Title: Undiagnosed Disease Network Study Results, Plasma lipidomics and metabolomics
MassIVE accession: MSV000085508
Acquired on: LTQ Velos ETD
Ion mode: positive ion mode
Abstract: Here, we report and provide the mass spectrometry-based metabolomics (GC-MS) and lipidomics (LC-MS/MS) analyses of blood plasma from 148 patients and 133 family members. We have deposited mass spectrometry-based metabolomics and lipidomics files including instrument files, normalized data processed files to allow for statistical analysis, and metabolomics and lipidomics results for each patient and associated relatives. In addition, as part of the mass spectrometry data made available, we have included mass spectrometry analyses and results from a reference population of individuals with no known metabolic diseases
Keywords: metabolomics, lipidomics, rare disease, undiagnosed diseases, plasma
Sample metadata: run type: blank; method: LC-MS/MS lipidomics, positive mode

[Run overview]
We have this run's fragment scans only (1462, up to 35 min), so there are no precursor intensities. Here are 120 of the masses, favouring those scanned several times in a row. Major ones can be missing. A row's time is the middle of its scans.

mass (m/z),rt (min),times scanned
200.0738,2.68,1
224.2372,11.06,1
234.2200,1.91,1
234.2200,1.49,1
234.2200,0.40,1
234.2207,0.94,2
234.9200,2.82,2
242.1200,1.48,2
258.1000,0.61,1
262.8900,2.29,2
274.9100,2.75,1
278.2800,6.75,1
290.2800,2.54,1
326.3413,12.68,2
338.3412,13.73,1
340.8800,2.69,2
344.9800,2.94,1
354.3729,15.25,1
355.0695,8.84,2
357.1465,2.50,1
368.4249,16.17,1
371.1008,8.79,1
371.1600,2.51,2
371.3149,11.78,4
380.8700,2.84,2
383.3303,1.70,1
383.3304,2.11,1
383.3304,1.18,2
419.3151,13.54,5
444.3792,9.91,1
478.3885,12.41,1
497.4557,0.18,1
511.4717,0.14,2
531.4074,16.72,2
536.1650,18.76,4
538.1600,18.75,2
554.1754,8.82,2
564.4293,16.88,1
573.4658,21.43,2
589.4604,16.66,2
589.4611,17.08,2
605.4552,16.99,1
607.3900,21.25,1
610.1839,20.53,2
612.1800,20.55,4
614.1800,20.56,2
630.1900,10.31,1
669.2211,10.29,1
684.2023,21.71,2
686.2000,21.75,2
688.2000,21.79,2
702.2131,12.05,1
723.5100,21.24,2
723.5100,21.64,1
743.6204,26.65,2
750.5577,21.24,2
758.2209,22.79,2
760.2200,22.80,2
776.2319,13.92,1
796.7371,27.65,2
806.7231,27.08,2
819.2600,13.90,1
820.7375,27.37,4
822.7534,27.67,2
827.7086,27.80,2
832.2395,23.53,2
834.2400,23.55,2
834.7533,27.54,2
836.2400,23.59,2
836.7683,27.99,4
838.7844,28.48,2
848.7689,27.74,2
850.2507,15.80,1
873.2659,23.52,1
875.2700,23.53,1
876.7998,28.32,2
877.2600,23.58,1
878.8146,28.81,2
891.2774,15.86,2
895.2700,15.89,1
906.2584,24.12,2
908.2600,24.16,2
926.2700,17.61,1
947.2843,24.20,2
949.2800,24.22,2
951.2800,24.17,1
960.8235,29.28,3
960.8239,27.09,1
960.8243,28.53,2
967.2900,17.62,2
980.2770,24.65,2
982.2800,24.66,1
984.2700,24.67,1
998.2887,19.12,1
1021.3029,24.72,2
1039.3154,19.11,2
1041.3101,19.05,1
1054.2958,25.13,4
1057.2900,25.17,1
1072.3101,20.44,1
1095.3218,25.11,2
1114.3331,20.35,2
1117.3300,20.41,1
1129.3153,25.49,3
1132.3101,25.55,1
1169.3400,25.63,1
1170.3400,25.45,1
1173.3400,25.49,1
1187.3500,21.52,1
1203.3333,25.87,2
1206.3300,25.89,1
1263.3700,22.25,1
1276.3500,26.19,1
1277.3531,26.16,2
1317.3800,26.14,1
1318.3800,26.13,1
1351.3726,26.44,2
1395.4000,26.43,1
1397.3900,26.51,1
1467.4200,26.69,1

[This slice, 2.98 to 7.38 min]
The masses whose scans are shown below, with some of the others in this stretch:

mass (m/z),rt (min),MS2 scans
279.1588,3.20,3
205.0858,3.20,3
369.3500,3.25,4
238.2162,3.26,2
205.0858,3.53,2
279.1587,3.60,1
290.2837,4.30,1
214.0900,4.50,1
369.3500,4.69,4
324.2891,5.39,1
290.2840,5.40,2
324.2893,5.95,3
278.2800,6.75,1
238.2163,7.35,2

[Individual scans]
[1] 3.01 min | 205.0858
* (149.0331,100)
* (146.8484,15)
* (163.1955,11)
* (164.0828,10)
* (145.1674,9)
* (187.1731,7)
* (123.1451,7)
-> Best ion formula, uncertain: C12H13O3+. This scan alone may not settle the call. Much of the strong signal is not assigned to this ion.

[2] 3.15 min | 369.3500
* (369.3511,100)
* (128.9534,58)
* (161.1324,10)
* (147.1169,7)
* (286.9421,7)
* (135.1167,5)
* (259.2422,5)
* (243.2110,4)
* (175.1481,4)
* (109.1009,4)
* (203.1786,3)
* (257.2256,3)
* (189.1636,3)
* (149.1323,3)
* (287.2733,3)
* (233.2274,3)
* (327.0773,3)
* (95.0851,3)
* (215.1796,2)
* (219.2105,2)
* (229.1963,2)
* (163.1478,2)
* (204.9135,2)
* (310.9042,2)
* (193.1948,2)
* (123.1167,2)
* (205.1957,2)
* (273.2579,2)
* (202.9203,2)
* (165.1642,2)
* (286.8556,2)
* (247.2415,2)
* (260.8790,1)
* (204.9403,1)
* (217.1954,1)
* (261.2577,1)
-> Best ion formula, uncertain: C27H45+. This scan alone may not settle the call.

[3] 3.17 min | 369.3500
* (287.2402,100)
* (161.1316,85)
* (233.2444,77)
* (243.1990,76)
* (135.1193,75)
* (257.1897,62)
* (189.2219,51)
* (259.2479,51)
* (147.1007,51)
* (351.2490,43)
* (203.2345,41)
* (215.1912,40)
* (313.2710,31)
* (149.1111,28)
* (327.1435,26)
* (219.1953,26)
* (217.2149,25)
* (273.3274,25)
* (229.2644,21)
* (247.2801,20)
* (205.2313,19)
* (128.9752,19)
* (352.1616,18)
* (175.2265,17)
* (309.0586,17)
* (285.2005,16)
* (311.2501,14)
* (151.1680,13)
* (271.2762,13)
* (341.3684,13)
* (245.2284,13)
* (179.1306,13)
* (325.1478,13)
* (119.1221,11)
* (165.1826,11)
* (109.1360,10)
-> Best ion formula, uncertain: C27H45+. This scan alone may not settle the call. Much of the strong signal is not assigned to this ion.

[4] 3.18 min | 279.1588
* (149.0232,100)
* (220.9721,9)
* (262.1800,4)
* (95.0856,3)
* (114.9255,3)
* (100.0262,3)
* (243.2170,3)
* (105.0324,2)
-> Likely formula C16H22O4 ([M+H]+, ion C16H23O4+). Confidence 0.96.
Peak formulas, by exact mass: 149.0232 = C8H5O3+

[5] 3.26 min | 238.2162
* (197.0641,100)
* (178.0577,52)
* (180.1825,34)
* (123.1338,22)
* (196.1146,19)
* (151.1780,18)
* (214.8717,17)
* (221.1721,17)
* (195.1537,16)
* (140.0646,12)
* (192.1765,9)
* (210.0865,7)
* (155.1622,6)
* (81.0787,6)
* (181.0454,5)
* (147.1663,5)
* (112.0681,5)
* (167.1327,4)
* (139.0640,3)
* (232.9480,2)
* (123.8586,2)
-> Ion formula C15H28NO+; adduct and structure open. This scan alone may not settle the call. Much of the strong signal is not assigned to this ion.

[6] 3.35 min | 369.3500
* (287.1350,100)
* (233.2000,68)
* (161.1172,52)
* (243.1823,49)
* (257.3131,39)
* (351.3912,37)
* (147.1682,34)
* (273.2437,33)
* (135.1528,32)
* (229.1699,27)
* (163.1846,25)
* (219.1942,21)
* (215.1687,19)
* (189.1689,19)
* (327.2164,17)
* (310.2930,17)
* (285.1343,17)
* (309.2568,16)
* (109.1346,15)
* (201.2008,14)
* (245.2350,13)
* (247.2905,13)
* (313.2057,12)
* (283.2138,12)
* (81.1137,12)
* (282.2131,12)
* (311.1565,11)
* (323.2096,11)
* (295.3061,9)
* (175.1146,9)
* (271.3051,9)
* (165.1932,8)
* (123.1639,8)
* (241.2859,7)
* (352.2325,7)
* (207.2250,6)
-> Best ion formula, uncertain: C27H45+. This scan alone may not settle the call. Much of the strong signal is not assigned to this ion.

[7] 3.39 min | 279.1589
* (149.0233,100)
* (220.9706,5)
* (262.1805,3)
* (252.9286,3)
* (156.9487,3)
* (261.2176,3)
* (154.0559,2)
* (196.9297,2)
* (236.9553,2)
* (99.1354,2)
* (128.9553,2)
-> Likely formula C16H22O4 ([M+H]+, ion C16H23O4+). Confidence 0.90. Class: Benzene and substituted derivatives. This scan alone may not settle the call.
Peak formulas, by exact mass: 149.0233 = C8H5O3+
Chance of each structure for C16H22O4 [M+H]+: Dibutyl phthalate, CCCCOC(=O)c1ccccc1C(=O)OCCCC (29%) | Diisobutyl phthalate, CC(C)COC(=O)c1ccccc1C(=O)OCC(C)C (9%) | MEHP, CCCCC(CC)COC(=O)c1ccccc1C(=O)O (6%) | Octyl hydrogen phthalate, CCCCCCCCOC(=O)c1ccccc1C(=O)O (4%) | none of these (52%)

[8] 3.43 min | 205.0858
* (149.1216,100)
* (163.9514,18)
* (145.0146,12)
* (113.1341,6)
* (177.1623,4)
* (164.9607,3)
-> Best ion formula, uncertain: C12H13O3+. This scan alone may not settle the call. Much of the strong signal is not assigned to this ion.

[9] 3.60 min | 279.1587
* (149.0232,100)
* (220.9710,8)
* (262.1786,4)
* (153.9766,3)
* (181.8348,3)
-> Likely formula C16H22O4 ([M+H]+, ion C16H23O4+). Confidence 0.85.
Peak formulas, by exact mass: 149.0232 = C8H5O3+

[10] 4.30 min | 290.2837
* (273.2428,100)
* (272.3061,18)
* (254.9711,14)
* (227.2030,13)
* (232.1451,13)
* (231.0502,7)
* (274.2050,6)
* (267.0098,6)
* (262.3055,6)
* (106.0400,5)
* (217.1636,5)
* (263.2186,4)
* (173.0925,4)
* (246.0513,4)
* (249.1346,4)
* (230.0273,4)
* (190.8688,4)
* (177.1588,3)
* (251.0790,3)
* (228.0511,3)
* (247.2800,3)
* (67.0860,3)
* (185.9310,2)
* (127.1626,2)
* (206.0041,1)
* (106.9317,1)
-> Best ion formula, uncertain: C20H36N+.

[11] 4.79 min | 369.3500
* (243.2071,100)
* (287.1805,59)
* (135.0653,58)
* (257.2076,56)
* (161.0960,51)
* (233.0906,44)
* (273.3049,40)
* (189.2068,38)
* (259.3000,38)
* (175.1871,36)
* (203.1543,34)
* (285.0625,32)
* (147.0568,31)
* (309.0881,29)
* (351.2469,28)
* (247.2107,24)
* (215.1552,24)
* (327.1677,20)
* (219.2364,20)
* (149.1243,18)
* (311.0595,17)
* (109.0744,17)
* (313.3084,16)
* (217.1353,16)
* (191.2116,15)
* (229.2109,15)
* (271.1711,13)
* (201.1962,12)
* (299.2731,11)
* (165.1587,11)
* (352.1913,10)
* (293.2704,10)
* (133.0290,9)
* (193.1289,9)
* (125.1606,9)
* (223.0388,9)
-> Ion formula C27H45+; adduct and structure open. This scan alone may not settle the call. Much of the strong signal is not assigned to this ion.

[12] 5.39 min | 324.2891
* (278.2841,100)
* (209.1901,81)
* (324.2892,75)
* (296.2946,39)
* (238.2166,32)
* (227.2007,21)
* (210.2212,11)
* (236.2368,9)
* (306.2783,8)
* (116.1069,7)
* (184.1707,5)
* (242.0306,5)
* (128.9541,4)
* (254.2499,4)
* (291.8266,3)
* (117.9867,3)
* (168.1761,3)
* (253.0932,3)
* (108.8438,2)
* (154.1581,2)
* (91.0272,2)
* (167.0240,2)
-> Ion formula C20H38NO2+; adduct and structure open. Confidence 0.98.
Peak formulas, by exact mass: 116.1069 = C6H14NO+ | 184.1707 = C11H22NO+ | 209.1901 = C14H25O+ | 210.2212 = C14H28N+ | 227.2007 = C14H27O2+ loss of C6H11N | 236.2368 = C16H30N+ loss of C4H8O2 | 238.2166 = C15H28NO+ loss of C5H10O | 278.2841 = C19H36N+ loss of CH2O2 | 296.2946 = C19H38NO+ loss of CO | 306.2783 = C20H36NO+ loss of H2O | 324.2892 = C20H38NO2+ (precursor)

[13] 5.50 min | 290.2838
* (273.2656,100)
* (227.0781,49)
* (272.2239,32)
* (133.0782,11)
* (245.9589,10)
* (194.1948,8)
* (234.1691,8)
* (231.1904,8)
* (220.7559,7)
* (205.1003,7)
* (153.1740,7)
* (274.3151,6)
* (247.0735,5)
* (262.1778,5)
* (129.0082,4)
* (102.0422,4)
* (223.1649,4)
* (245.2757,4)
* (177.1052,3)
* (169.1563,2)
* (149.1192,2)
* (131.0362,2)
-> Best ion formula, uncertain: C20H36N+. Much of the strong signal is not assigned to this ion.

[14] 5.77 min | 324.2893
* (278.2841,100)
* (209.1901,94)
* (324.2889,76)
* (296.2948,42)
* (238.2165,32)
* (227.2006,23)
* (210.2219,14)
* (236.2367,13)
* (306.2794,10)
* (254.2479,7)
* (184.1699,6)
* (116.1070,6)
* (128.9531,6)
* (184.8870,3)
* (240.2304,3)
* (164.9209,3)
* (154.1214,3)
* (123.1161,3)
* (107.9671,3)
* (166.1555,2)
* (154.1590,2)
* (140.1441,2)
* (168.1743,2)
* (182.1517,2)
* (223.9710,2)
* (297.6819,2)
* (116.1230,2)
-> Ion formula C20H38NO2+; adduct and structure open. Confidence 0.98.
Peak formulas, by exact mass: 116.1070 = C6H14NO+ | 184.1699 = C11H22NO+ | 209.1901 = C14H25O+ | 210.2219 = C14H28N+ | 227.2006 = C14H27O2+ loss of C6H11N | 236.2367 = C16H30N+ loss of C4H8O2 | 238.2165 = C15H28NO+ loss of C5H10O | 254.2479 = C16H32NO+ loss of C4H6O | 278.2841 = C19H36N+ loss of CH2O2 | 296.2948 = C19H38NO+ loss of CO | 306.2794 = C20H36NO+ loss of H2O | 324.2889 = C20H38NO2+ (precursor)

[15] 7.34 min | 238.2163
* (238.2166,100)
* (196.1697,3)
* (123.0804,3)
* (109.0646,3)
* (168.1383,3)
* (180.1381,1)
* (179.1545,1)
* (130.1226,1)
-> Likely formula C15H27NO ([M+H]+, ion C15H28NO+). Confidence 0.87.
Peak formulas, by exact mass: 109.0646 = C7H9O+ | 123.0804 = C8H11O+ | 130.1226 = C7H16NO+ | 168.1383 = C10H18NO+ loss of C5H10 | 180.1381 = C11H18NO+ loss of C4H10 | 196.1697 = C12H22NO+ loss of C3H6 | 238.2166 = C15H28NO+ (precursor)

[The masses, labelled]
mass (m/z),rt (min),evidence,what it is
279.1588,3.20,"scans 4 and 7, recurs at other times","probably C16H22O4 [M+H]+ (perhaps background, or a peak's tail)"
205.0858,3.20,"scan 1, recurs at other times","tentatively C12H13O3+ (the spectrum may be mixed) (perhaps background, or a peak's tail)"
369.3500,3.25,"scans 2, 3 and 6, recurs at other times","tentatively C27H45+ (perhaps background, or a peak's tail)"
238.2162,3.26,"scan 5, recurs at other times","probably C15H28NO+ (the spectrum may be mixed) (perhaps background, or a peak's tail)"
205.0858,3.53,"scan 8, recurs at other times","tentatively C12H13O3+ (the spectrum may be mixed) (perhaps background, or a peak's tail)"
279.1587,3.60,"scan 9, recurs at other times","probably C16H22O4 [M+H]+ (perhaps background, or a peak's tail)"
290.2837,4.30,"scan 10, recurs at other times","tentatively C20H36N+ (perhaps background, or a peak's tail)"
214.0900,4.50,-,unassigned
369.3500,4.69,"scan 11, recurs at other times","probably C27H45+ (the spectrum may be mixed) (perhaps background, or a peak's tail)"
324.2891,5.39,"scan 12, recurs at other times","C20H38NO2+ (perhaps background, or a peak's tail)"
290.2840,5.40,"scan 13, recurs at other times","tentatively C20H36N+ (the spectrum may be mixed) (perhaps background, or a peak's tail)"
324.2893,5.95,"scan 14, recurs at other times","C20H38NO2+ (perhaps background, or a peak's tail)"
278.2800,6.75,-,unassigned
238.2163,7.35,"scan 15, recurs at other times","probably C15H27NO [M+H]+ (perhaps background, or a peak's tail)"